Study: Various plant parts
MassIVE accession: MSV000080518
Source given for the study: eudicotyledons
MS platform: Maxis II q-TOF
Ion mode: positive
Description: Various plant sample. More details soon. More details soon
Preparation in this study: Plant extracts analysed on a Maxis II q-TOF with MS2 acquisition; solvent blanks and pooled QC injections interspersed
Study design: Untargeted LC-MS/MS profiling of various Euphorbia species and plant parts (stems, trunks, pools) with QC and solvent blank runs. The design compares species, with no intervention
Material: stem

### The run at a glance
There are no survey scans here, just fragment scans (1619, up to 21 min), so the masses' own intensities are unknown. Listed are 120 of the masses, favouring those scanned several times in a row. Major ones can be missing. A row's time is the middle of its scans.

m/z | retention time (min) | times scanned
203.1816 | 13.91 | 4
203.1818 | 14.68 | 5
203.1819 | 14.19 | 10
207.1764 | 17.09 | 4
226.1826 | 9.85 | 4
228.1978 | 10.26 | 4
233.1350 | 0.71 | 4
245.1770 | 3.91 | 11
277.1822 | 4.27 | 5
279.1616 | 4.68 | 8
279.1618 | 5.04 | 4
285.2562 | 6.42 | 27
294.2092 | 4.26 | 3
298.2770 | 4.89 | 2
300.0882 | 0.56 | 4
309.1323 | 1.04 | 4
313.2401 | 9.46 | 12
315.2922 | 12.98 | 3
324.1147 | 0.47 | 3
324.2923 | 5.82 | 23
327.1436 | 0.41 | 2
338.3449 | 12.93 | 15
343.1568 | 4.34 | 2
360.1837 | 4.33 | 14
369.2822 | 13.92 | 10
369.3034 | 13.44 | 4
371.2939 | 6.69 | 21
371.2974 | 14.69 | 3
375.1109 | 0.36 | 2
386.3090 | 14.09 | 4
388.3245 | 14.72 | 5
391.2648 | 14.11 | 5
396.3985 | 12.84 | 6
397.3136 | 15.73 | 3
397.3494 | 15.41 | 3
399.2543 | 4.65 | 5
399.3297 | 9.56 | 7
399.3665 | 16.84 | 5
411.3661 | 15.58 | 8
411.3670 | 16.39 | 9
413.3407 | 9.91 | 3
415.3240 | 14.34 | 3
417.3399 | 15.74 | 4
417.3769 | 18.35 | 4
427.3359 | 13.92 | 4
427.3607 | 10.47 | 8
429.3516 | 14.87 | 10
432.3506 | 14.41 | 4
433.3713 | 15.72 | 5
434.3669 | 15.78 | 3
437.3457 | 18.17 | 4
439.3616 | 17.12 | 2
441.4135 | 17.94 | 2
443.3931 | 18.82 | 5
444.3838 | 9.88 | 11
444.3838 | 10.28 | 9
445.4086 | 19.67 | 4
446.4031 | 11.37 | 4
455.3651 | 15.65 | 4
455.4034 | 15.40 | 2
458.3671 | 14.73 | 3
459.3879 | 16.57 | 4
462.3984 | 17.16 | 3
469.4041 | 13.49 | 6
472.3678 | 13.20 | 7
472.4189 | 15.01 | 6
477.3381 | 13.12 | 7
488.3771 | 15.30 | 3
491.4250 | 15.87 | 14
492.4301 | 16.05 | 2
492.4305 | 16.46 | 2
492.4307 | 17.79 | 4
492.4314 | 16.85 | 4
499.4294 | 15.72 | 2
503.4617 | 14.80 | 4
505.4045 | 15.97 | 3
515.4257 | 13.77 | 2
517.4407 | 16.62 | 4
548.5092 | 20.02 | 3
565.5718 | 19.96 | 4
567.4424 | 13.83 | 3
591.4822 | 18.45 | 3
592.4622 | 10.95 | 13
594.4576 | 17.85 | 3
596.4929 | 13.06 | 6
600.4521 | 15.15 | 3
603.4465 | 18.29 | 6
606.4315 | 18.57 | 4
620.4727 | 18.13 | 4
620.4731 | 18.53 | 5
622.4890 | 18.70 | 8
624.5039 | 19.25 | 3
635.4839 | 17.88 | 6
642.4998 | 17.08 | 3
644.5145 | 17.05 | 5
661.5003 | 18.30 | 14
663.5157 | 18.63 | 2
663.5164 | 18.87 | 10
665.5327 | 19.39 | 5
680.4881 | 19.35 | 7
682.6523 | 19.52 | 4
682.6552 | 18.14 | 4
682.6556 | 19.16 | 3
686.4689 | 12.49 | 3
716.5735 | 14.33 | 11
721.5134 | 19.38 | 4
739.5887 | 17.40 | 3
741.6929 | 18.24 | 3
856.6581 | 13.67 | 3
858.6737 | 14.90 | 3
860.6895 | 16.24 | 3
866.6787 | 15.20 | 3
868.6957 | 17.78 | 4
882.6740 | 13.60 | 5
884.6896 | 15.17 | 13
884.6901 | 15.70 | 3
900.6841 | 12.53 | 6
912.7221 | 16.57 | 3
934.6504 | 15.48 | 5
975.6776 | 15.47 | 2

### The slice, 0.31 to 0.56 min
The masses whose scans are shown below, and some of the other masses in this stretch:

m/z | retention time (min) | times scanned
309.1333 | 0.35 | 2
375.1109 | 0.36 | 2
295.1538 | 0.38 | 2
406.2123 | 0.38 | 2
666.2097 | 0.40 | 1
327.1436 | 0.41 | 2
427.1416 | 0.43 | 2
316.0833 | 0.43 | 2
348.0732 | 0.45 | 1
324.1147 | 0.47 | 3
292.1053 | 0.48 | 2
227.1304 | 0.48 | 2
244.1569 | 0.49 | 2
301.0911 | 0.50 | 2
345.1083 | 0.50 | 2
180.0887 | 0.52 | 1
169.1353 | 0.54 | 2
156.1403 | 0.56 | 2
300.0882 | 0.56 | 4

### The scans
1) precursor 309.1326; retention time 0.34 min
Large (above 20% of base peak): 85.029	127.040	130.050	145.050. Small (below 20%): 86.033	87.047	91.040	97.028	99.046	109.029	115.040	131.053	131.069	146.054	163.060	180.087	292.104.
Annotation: Assigned ions: 145.050 C6H9O4+, 130.050 C5H8NO3+, 85.029 C4H5O2+. Ion C11H21N2O8+, likely [M+H]+ of C11H20N2O8; structure open. Estimated probability 0.72.

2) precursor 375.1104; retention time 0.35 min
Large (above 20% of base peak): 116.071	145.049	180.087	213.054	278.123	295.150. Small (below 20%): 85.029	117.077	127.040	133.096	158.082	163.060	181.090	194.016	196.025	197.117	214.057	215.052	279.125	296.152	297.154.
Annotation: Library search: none. No formula scored well. Neutral losses: SO3 to 295.150. Low-mass fragments fit 116.071 C5H10NO2+.

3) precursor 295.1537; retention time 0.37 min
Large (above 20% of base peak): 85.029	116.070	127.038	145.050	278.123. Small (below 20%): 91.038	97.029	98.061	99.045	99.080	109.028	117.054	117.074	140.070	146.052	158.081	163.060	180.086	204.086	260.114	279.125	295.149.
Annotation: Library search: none. No formula scored well. Low-mass fragments fit 116.070 C5H10NO2+, 85.029 C4H5O2+.

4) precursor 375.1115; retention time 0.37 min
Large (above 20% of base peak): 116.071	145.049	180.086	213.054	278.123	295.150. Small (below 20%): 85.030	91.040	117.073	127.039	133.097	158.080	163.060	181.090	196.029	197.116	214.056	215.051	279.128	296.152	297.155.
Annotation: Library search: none. No formula scored well. Low-mass fragments fit 116.071 C5H10NO2+, 85.030 C4H5O2+.

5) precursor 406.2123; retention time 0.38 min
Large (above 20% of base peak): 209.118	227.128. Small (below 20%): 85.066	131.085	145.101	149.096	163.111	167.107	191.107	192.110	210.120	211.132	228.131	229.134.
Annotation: Assigned ions: 227.128 C12H19O4+, 209.118 C12H17O3+. [M+NH4]+ of C18H28O9; probably 12:4+3O fatty acyl hexoside, O=C(O)CC1CCC(=O)C1CC=CCCOC1OC(CO)C(O)C(O)C1O or a near isomer. Estimated probability 0.73. Class: Fatty Acyls.
Ranked candidates for C18H28O9 [M+NH4]+: 0.34 12:4+3O fatty acyl hexoside, O=C(O)CC1CCC(=O)C1CC=CCCOC1OC(CO)C(O)C(O)C1O; 0.09 beta-Glucopyranosyl-11-hydroxyjasmonic acid, CC(C=CCC1C(=O)CCC1CC(=O)O)OC1OC(CO)C(O)C(O)C1O; 0.06 O=C(O)CC1CCC(=O)C1CC=CCCOC1C(CO)OC(O)C(O)C1O; 0.03 CC(C=CCC1C(=O)CCC1CC(=O)O)OC1(O)C(CO)OCC(O)C1O; 0.48 not listed

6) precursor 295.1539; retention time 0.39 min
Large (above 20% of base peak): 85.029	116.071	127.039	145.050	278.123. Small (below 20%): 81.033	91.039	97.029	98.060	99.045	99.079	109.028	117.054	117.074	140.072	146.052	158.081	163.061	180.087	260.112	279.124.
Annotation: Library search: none. No formula scored well. Low-mass fragments fit 116.071 C5H10NO2+, 99.045 C5H7O2+, 85.029 C4H5O2+.

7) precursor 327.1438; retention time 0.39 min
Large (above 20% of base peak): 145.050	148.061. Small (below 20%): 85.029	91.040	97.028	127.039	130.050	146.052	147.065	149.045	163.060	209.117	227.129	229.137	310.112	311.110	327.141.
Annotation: Tentative composition C11H23N2O9+. Another ion of the same compound would help confirm this. Estimated probability 0.56.

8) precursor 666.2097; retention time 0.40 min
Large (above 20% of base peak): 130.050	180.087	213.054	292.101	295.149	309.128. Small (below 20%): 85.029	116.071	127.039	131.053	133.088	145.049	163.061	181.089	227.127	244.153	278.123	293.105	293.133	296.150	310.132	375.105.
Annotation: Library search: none. Formula candidates: C30H36NO16+ 0.10. Low-mass fragments fit 116.071 C5H10NO2+.

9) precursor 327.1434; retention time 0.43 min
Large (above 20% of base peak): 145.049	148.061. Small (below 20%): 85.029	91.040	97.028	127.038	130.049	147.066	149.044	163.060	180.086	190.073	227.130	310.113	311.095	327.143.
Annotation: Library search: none. Formula candidates: C15H20N4NaO3+ 0.18; C11H23N2O9+ 0.11.

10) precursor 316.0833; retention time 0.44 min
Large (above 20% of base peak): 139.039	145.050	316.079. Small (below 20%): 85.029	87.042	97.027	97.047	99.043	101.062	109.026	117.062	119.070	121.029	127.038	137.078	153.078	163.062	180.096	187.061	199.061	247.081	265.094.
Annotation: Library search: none. Formula candidates: C13H18NO6S+ 0.22. Low-mass fragments fit 85.029 C4H5O2+.

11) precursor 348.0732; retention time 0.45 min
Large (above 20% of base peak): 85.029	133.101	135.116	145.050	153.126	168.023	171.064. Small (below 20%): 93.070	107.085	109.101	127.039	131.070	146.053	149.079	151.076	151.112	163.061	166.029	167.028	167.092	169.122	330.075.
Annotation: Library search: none. Formula candidates: C13H18NO8S+ 0.38. Low-mass fragments fit 93.070 C7H9+, 85.029 C4H5O2+.

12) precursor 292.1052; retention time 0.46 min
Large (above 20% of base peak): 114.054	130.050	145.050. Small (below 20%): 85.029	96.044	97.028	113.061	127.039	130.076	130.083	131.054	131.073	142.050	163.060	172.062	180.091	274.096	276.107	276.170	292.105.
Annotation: Ion C11H18NO8+, likely [M+H]+ of C11H17NO8; structure open. A better scan would help confirm this. Estimated probability 0.80.

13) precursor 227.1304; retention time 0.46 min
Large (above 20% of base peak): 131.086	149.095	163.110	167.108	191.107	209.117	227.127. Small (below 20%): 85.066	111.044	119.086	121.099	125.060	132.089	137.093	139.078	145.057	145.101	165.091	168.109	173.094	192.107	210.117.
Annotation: Assigned ions: 209.117 C12H17O3+, 191.107 C12H15O2+, 167.108 C10H15O2+, 149.095 C10H13O+. [M+H]+ of C12H18O4; probably 12-hydroxyjasmonic acid, O=C(O)CC1CCC(=O)C1CC=CCCO or a near isomer. Estimated probability 0.70.
Ranked candidates for C12H18O4 [M+H]+: 0.46 12-hydroxyjasmonic acid, O=C(O)CC1CCC(=O)C1CC=CCCO; 0.03 4'-hydroxyjasmonic acid, CC(O)C=CCC1C(=O)CCC1CC(=O)O; 0.51 not listed

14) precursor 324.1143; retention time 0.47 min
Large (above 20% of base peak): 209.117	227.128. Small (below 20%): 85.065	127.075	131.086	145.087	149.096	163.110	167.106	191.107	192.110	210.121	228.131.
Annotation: Assigned ions: 227.128 C12H19O4+, 167.106 C10H15O2+, 145.087 C7H13O3+, 85.065 C5H9O+. [M+NH4]+ of C12H18O7S; best candidate, uncertain: Sulfo jasmonate, O=C(O)CC1CCC(=O)C1CC=CCCOS(=O)(=O)O. Estimated probability 0.62.
Ranked candidates for C12H18O7S [M+NH4]+: 0.62 Sulfo jasmonate, O=C(O)CC1CCC(=O)C1CC=CCCOS(=O)(=O)O; 0.10 CC(C=CCC1C(=O)CCC1CC(=O)O)OS(=O)(=O)O; 0.28 not listed

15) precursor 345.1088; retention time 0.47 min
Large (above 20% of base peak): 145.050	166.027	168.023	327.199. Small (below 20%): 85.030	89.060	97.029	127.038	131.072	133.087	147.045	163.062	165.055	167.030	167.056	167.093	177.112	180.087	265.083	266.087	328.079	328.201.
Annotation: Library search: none. Formula candidates: C17H17N2O6+ 0.83; C14H21N2O6S+ 0.13. Top candidate: [M+H]+ of C17H16N2O6. If C17H17N2O6+: fragments: 328.079 C17H14NO6+, 165.055 C9H9O3+, 145.050 C6H9O4+, 127.038 C6H7O3+, 89.060 C4H9O2+, 85.030 C4H5O2+.

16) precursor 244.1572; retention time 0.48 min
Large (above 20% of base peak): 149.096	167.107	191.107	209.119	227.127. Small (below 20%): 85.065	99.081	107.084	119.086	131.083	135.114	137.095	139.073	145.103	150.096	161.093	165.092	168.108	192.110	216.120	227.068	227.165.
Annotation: Appears at about the same time as scan 13, and the two masses fit one molecule, C12H18O4, as [M+H]+ there and [M+NH4]+ here. So this ion is probably C12H22NO4+.

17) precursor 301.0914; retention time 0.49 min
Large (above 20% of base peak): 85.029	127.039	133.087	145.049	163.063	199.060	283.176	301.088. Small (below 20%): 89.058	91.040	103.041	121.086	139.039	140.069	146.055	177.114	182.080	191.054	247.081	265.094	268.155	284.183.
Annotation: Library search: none. No formula scored well. Neutral losses: C6H10O5 to 139.039. Low-mass fragments fit 89.058 C4H9O2+, 85.029 C4H5O2+. Commonly read as 89.058 (polyethylene glycol unit), though other structures fit.

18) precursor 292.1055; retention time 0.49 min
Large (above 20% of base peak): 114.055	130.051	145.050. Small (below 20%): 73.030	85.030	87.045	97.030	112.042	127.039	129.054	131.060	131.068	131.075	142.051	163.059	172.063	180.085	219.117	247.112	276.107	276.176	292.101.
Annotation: Tentative composition C11H18NO8+. A better scan would help confirm this. Estimated probability 0.68.

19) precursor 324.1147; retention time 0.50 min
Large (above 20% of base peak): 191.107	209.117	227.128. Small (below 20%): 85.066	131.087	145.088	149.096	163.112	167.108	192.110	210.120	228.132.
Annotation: [M+NH4]+ of C12H18O7S; best candidate, uncertain: Sulfo jasmonate, O=C(O)CC1CCC(=O)C1CC=CCCOS(=O)(=O)O. A better scan would help confirm this. Estimated probability 0.59.
Ranked candidates for C12H18O7S [M+NH4]+: 0.59 Sulfo jasmonate, O=C(O)CC1CCC(=O)C1CC=CCCOS(=O)(=O)O; 0.08 CC(C=CCC1C(=O)CCC1CC(=O)O)OS(=O)(=O)O; 0.33 not listed

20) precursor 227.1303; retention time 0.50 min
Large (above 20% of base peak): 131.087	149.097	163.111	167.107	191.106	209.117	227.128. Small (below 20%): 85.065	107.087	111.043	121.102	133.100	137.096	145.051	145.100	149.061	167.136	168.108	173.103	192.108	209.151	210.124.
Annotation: Assigned ions: 209.117 C12H17O3+, 191.106 C12H15O2+. Tentative composition C12H19O4+. Estimated probability 0.53.

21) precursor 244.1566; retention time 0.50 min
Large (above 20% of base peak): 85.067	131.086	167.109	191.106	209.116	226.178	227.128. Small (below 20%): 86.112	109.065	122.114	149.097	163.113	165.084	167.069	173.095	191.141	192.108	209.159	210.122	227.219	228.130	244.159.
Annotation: Appears at about the same time as scan 13, and the two masses fit one molecule, C12H18O4, as [M+H]+ there and [M+NH4]+ here. So this ion is probably C12H22NO4+.

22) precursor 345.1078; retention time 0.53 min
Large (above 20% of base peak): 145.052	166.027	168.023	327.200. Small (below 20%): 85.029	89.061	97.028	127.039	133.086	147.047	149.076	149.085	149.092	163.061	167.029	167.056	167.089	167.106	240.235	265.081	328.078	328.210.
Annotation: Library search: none. No formula scored well. Neutral losses: NH3 to 328.078. Low-mass fragments fit 89.061 C4H9O2+, 85.029 C4H5O2+.

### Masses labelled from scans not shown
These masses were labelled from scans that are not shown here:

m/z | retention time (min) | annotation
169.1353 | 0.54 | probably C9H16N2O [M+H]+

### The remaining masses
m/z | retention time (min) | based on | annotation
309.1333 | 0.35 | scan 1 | probably C11H20N2O8 [M+H]+
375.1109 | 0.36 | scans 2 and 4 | unlabelled
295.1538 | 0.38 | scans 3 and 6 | unlabelled
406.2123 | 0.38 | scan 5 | likely 12:4+3O fatty acyl hexoside or an isomer, C18H28O9 [M+NH4]+
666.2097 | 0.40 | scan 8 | unlabelled
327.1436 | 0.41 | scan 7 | tentatively C11H23N2O9+
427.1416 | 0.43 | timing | probably [M+K]+ of the molecule that gives 406.2123 (likely 12:4+3O fatty acyl hexoside or an isomer)
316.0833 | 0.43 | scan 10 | unlabelled
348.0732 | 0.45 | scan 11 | unlabelled
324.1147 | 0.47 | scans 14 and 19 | tentatively Sulfo jasmonate, C12H18O7S [M+NH4]+
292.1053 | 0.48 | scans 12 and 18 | probably C11H17NO8 [M+H]+
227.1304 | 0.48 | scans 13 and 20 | likely 12-hydroxyjasmonic acid or an isomer, C12H18O4 [M+H]+
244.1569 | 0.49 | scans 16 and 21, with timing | probably [M+NH4]+ of the molecule that gives 227.1304 (likely 12-hydroxyjasmonic acid or an isomer)
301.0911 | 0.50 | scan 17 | unlabelled
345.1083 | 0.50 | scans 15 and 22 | unlabelled
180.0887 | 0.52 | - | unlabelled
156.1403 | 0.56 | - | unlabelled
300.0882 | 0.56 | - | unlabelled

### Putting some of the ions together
- At 0.38 min, 2 masses probably come from one molecule, likely 12:4+3O fatty acyl hexoside or an isomer (C18H28O9): 406.2123 [M+NH4]+ and 427.1416 [M+K]+.
- At 0.48 min, 2 masses probably come from one molecule, likely 12-hydroxyjasmonic acid or an isomer (C12H18O4): 227.1304 [M+H]+ and 244.1569 [M+NH4]+.